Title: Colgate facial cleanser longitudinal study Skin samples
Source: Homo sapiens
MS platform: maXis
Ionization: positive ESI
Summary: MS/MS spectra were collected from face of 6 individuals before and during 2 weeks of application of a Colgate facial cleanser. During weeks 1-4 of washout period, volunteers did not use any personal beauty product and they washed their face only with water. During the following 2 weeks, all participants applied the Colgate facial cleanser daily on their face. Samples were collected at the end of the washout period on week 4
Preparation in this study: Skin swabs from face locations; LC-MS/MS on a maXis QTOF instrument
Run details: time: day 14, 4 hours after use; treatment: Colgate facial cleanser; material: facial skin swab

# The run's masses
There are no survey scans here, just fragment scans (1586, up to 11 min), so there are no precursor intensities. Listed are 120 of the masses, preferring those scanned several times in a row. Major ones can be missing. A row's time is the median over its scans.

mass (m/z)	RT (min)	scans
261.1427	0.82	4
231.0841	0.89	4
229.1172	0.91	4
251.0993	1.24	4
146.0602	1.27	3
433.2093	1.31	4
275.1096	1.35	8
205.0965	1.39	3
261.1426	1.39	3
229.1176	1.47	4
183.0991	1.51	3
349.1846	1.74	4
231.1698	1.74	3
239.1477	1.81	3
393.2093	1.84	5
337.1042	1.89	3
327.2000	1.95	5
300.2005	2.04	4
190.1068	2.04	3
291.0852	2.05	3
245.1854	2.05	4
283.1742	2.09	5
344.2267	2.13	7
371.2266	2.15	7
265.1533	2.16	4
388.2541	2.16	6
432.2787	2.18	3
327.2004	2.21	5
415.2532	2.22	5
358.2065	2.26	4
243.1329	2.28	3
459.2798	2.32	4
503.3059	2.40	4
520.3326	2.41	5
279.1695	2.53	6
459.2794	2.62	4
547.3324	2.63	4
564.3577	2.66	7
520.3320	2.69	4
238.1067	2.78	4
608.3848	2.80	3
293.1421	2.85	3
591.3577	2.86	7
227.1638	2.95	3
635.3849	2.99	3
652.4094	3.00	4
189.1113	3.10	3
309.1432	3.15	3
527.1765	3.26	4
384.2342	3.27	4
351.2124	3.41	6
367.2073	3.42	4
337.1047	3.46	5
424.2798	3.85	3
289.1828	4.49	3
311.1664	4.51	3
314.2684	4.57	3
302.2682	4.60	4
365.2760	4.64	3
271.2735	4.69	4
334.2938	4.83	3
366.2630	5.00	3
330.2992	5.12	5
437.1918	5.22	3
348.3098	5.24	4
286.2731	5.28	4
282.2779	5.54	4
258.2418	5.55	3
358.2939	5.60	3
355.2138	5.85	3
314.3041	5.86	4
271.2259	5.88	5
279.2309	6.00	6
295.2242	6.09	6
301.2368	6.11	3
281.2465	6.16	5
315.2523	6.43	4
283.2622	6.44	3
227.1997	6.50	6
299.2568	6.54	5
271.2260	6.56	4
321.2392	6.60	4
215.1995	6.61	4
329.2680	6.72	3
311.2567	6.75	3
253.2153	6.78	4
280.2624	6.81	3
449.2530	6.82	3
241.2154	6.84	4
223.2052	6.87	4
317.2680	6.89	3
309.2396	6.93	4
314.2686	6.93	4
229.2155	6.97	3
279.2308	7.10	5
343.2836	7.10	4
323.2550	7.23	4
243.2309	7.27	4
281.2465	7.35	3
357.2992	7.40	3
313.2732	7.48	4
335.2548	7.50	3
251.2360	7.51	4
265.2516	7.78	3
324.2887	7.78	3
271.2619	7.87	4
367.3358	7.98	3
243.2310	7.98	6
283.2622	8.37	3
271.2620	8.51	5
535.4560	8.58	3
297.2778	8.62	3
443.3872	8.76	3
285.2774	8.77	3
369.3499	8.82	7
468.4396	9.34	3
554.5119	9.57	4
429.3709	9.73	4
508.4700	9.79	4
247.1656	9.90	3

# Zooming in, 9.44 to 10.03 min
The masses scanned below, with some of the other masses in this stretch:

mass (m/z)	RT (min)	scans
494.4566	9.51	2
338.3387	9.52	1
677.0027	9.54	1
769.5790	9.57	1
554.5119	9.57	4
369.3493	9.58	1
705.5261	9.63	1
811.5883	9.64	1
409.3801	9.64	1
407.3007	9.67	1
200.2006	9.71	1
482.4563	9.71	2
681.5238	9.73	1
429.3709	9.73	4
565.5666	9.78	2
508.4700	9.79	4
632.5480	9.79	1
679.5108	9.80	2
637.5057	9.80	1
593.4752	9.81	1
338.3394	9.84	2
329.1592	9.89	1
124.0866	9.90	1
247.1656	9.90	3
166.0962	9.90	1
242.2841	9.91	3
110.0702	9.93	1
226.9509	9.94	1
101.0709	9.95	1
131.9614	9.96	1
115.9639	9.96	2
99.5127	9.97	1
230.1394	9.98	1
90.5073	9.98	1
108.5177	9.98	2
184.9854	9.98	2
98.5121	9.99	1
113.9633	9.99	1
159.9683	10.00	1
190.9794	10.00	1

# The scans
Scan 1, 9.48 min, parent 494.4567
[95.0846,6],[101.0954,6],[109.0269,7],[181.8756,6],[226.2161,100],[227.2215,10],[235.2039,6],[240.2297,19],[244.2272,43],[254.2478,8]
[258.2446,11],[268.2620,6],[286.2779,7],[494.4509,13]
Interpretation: Ion C31H60NO3+, likely [M+H]+ of C31H59NO3; structure open.
Peak formulas, by exact mass: 95.0846 = C7H11+ | 101.0954 = C6H13O+ | 109.0269 = C6H5O2+ | 226.2161 = C14H28NO+ | 235.2039 = C16H27O+ | 240.2297 = C15H30NO+ | 244.2272 = C14H30NO2+ | 254.2478 = C16H32NO+ | 268.2620 = C17H34NO+ | 494.4509 = C31H60NO3+ (precursor)

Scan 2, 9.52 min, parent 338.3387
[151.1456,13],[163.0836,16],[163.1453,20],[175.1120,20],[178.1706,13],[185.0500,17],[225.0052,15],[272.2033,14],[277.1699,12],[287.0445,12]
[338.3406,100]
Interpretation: Tentative composition C22H44NO+. A better scan would help confirm this.

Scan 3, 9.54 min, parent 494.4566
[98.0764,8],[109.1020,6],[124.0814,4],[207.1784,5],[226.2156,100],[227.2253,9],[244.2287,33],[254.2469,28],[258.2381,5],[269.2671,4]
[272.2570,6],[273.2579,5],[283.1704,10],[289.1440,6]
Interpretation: Tentative composition C31H60NO3+. A better scan would help confirm this.
Peak formulas, by exact mass: 109.1020 = C8H13+ | 226.2156 = C14H28NO+ | 254.2469 = C16H32NO+ | 272.2570 = C16H34NO2+

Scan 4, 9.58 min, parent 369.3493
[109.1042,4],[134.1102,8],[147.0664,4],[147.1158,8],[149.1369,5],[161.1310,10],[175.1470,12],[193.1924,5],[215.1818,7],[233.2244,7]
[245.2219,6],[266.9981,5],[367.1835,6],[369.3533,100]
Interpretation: Ion formula C27H45+; adduct and structure open. A better scan would help confirm this.

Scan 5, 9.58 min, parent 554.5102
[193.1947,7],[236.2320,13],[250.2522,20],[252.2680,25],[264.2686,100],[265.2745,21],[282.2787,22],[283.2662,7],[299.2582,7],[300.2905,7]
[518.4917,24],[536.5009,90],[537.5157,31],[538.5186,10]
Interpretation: Ion C34H68NO4+, likely [M+H]+ of C34H67NO4; structure open.
Peak formulas, by exact mass: 193.1947 = C14H25+ | 250.2522 = C17H32N+ | 252.2680 = C17H34N+ | 264.2686 = C18H34N+ | 282.2787 = C18H36NO+ | 299.2582 = C18H35O3+ | 300.2905 = C18H38NO2+ | 518.4917 = C34H64NO2+ (loss of 2 H2O) | 536.5009 = C34H66NO3+ (loss of H2O)

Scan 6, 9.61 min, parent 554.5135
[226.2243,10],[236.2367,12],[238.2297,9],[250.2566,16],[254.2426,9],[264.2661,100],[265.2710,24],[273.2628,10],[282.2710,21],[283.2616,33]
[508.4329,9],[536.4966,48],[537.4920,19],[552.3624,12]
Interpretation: Probably Cer 34:1;O3, C34H67NO4, as [M+H]+.

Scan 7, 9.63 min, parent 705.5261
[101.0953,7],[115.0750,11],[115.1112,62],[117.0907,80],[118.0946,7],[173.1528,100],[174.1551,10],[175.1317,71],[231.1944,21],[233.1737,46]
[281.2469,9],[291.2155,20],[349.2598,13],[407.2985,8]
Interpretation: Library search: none. Candidate ion formulas, none certain: C42H73O8+, score 0.27; C40H74NaO8+, score 0.16.

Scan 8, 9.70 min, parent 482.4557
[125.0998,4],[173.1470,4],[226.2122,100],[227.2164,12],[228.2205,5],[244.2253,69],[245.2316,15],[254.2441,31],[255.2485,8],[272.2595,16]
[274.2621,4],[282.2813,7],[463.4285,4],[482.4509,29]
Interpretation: Ion formula C30H60NO3+; adduct and structure open. A better scan would help confirm this. Some main peaks are unassigned, so the spectrum may be mixed.

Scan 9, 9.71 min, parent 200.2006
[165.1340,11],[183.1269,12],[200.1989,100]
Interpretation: Ion formula C12H26NO+; adduct and structure open. A better scan would help confirm this.

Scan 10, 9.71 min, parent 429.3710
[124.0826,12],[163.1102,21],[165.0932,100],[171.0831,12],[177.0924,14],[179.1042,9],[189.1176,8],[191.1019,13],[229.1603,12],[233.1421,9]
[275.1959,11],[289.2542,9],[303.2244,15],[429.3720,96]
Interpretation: Tentative composition C29H49O2+.

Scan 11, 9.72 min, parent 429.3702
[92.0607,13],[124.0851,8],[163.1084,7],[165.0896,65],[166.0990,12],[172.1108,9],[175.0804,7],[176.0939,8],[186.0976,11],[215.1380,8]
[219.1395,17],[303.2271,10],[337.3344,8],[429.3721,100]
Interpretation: Ion formula C29H49O2+; adduct and structure open. A better scan would help confirm this.

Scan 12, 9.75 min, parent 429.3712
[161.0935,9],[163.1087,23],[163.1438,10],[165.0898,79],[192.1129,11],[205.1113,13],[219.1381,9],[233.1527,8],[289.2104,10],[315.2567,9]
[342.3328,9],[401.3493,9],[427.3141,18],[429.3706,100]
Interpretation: Tentative composition C29H49O2+.

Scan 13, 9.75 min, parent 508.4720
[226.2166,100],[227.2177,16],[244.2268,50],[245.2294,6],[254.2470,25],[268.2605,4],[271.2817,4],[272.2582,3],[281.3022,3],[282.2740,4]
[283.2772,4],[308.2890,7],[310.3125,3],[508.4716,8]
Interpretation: Probably Cer 32:2;O2, C32H61NO3, as [M+H]+.
Peak formulas, by exact mass: 226.2166 = C14H28NO+ | 244.2268 = C14H30NO2+ | 254.2470 = C16H32NO+ | 268.2605 = C17H34NO+ | 508.4716 = C32H62NO3+ (precursor)

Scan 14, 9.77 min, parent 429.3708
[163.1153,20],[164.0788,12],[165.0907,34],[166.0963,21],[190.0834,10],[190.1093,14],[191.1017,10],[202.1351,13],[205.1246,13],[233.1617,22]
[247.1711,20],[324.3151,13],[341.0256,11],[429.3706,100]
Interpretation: Ion formula C29H49O2+; adduct and structure open.

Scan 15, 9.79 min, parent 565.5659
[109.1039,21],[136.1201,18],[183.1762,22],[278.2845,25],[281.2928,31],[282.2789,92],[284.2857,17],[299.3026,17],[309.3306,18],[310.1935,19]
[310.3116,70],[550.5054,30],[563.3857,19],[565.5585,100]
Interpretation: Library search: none. Candidate ion formulas, none certain: C36H73N2O2+, score 0.63. Top candidate: [M+H]+ of C36H72N2O2. Assuming C36H73N2O2+: fragment formulas: 310.3116 C20H40NO+, 299.3026 C18H39N2O+, 282.2789 C18H36NO+, 281.2928 C18H37N2+, 278.2845 C19H36N+.

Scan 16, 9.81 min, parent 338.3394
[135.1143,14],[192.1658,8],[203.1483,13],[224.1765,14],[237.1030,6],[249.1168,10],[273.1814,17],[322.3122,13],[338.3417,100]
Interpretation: Tentative composition C22H44NO+. A better scan would help confirm this.

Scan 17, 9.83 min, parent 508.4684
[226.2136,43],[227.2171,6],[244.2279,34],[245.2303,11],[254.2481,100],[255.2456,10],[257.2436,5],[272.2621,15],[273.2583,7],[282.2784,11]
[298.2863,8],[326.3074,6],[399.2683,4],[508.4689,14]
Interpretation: Tentative composition C32H62NO3+. A better scan would help confirm this.
Peak formulas, by exact mass: 244.2279 = C14H30NO2+ | 254.2481 = C16H32NO+ | 273.2583 = C20H33+ | 282.2784 = C18H36NO+ | 508.4689 = C32H62NO3+ (precursor)

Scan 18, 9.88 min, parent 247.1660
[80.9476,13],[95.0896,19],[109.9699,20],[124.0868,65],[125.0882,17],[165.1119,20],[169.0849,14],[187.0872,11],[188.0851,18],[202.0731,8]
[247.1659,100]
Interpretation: Ion formula C12H19N6+; adduct and structure open. A better scan would help confirm this.

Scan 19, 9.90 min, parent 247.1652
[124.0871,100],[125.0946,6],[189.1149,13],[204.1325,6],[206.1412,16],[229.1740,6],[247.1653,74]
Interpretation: Tentative composition C12H19N6+. A better scan would help confirm this.
Peak formulas, by exact mass: 124.0871 = C6H10N3+ | 247.1653 = C12H19N6+ (precursor)

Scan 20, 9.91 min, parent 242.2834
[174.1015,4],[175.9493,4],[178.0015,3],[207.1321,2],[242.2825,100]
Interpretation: Ion formula C16H36N+; adduct and structure open.

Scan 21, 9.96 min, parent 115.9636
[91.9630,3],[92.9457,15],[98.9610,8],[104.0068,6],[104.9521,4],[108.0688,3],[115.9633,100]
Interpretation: Reads as inorganic or metal-containing ion. A better scan would help confirm this.

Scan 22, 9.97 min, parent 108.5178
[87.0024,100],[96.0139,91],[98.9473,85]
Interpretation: Reads as inorganic or metal-containing ion. A better scan would help confirm this.

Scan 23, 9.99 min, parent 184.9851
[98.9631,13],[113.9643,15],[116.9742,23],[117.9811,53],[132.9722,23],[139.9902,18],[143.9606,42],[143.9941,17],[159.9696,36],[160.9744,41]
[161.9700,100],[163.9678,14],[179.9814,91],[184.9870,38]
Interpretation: Reads as inorganic or metal-containing ion. A better scan would help confirm this.

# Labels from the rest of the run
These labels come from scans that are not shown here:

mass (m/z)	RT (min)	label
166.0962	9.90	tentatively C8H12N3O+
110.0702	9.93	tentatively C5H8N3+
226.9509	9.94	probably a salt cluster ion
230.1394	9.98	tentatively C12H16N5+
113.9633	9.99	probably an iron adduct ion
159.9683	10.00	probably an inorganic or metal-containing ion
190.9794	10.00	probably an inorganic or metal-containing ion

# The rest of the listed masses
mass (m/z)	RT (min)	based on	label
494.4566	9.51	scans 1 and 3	probably C31H59NO3 [M+H]+
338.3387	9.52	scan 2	tentatively C22H44NO+
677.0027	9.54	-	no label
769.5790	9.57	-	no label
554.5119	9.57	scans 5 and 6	likely Cer 34:1;O3, C34H67NO4 [M+H]+
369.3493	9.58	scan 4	probably C27H45+
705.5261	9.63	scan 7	no label
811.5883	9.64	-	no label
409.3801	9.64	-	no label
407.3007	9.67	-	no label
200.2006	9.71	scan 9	probably C12H26NO+
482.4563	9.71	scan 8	probably C30H60NO3+ (the spectrum may be mixed)
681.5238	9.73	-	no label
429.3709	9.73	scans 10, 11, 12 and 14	tentatively C29H49O2+
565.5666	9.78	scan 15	no label
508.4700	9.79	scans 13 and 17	likely Cer 32:2;O2, C32H61NO3 [M+H]+
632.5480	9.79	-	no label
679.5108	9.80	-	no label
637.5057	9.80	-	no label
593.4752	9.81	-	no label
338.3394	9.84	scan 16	tentatively C22H44NO+
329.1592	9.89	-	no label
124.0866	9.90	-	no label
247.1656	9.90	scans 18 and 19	probably C12H19N6+
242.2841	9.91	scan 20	probably C16H36N+
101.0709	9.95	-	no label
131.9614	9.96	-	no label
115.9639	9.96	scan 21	probably an inorganic or metal-containing ion
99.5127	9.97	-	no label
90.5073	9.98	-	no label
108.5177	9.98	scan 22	probably an inorganic or metal-containing ion
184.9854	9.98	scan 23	probably an inorganic or metal-containing ion
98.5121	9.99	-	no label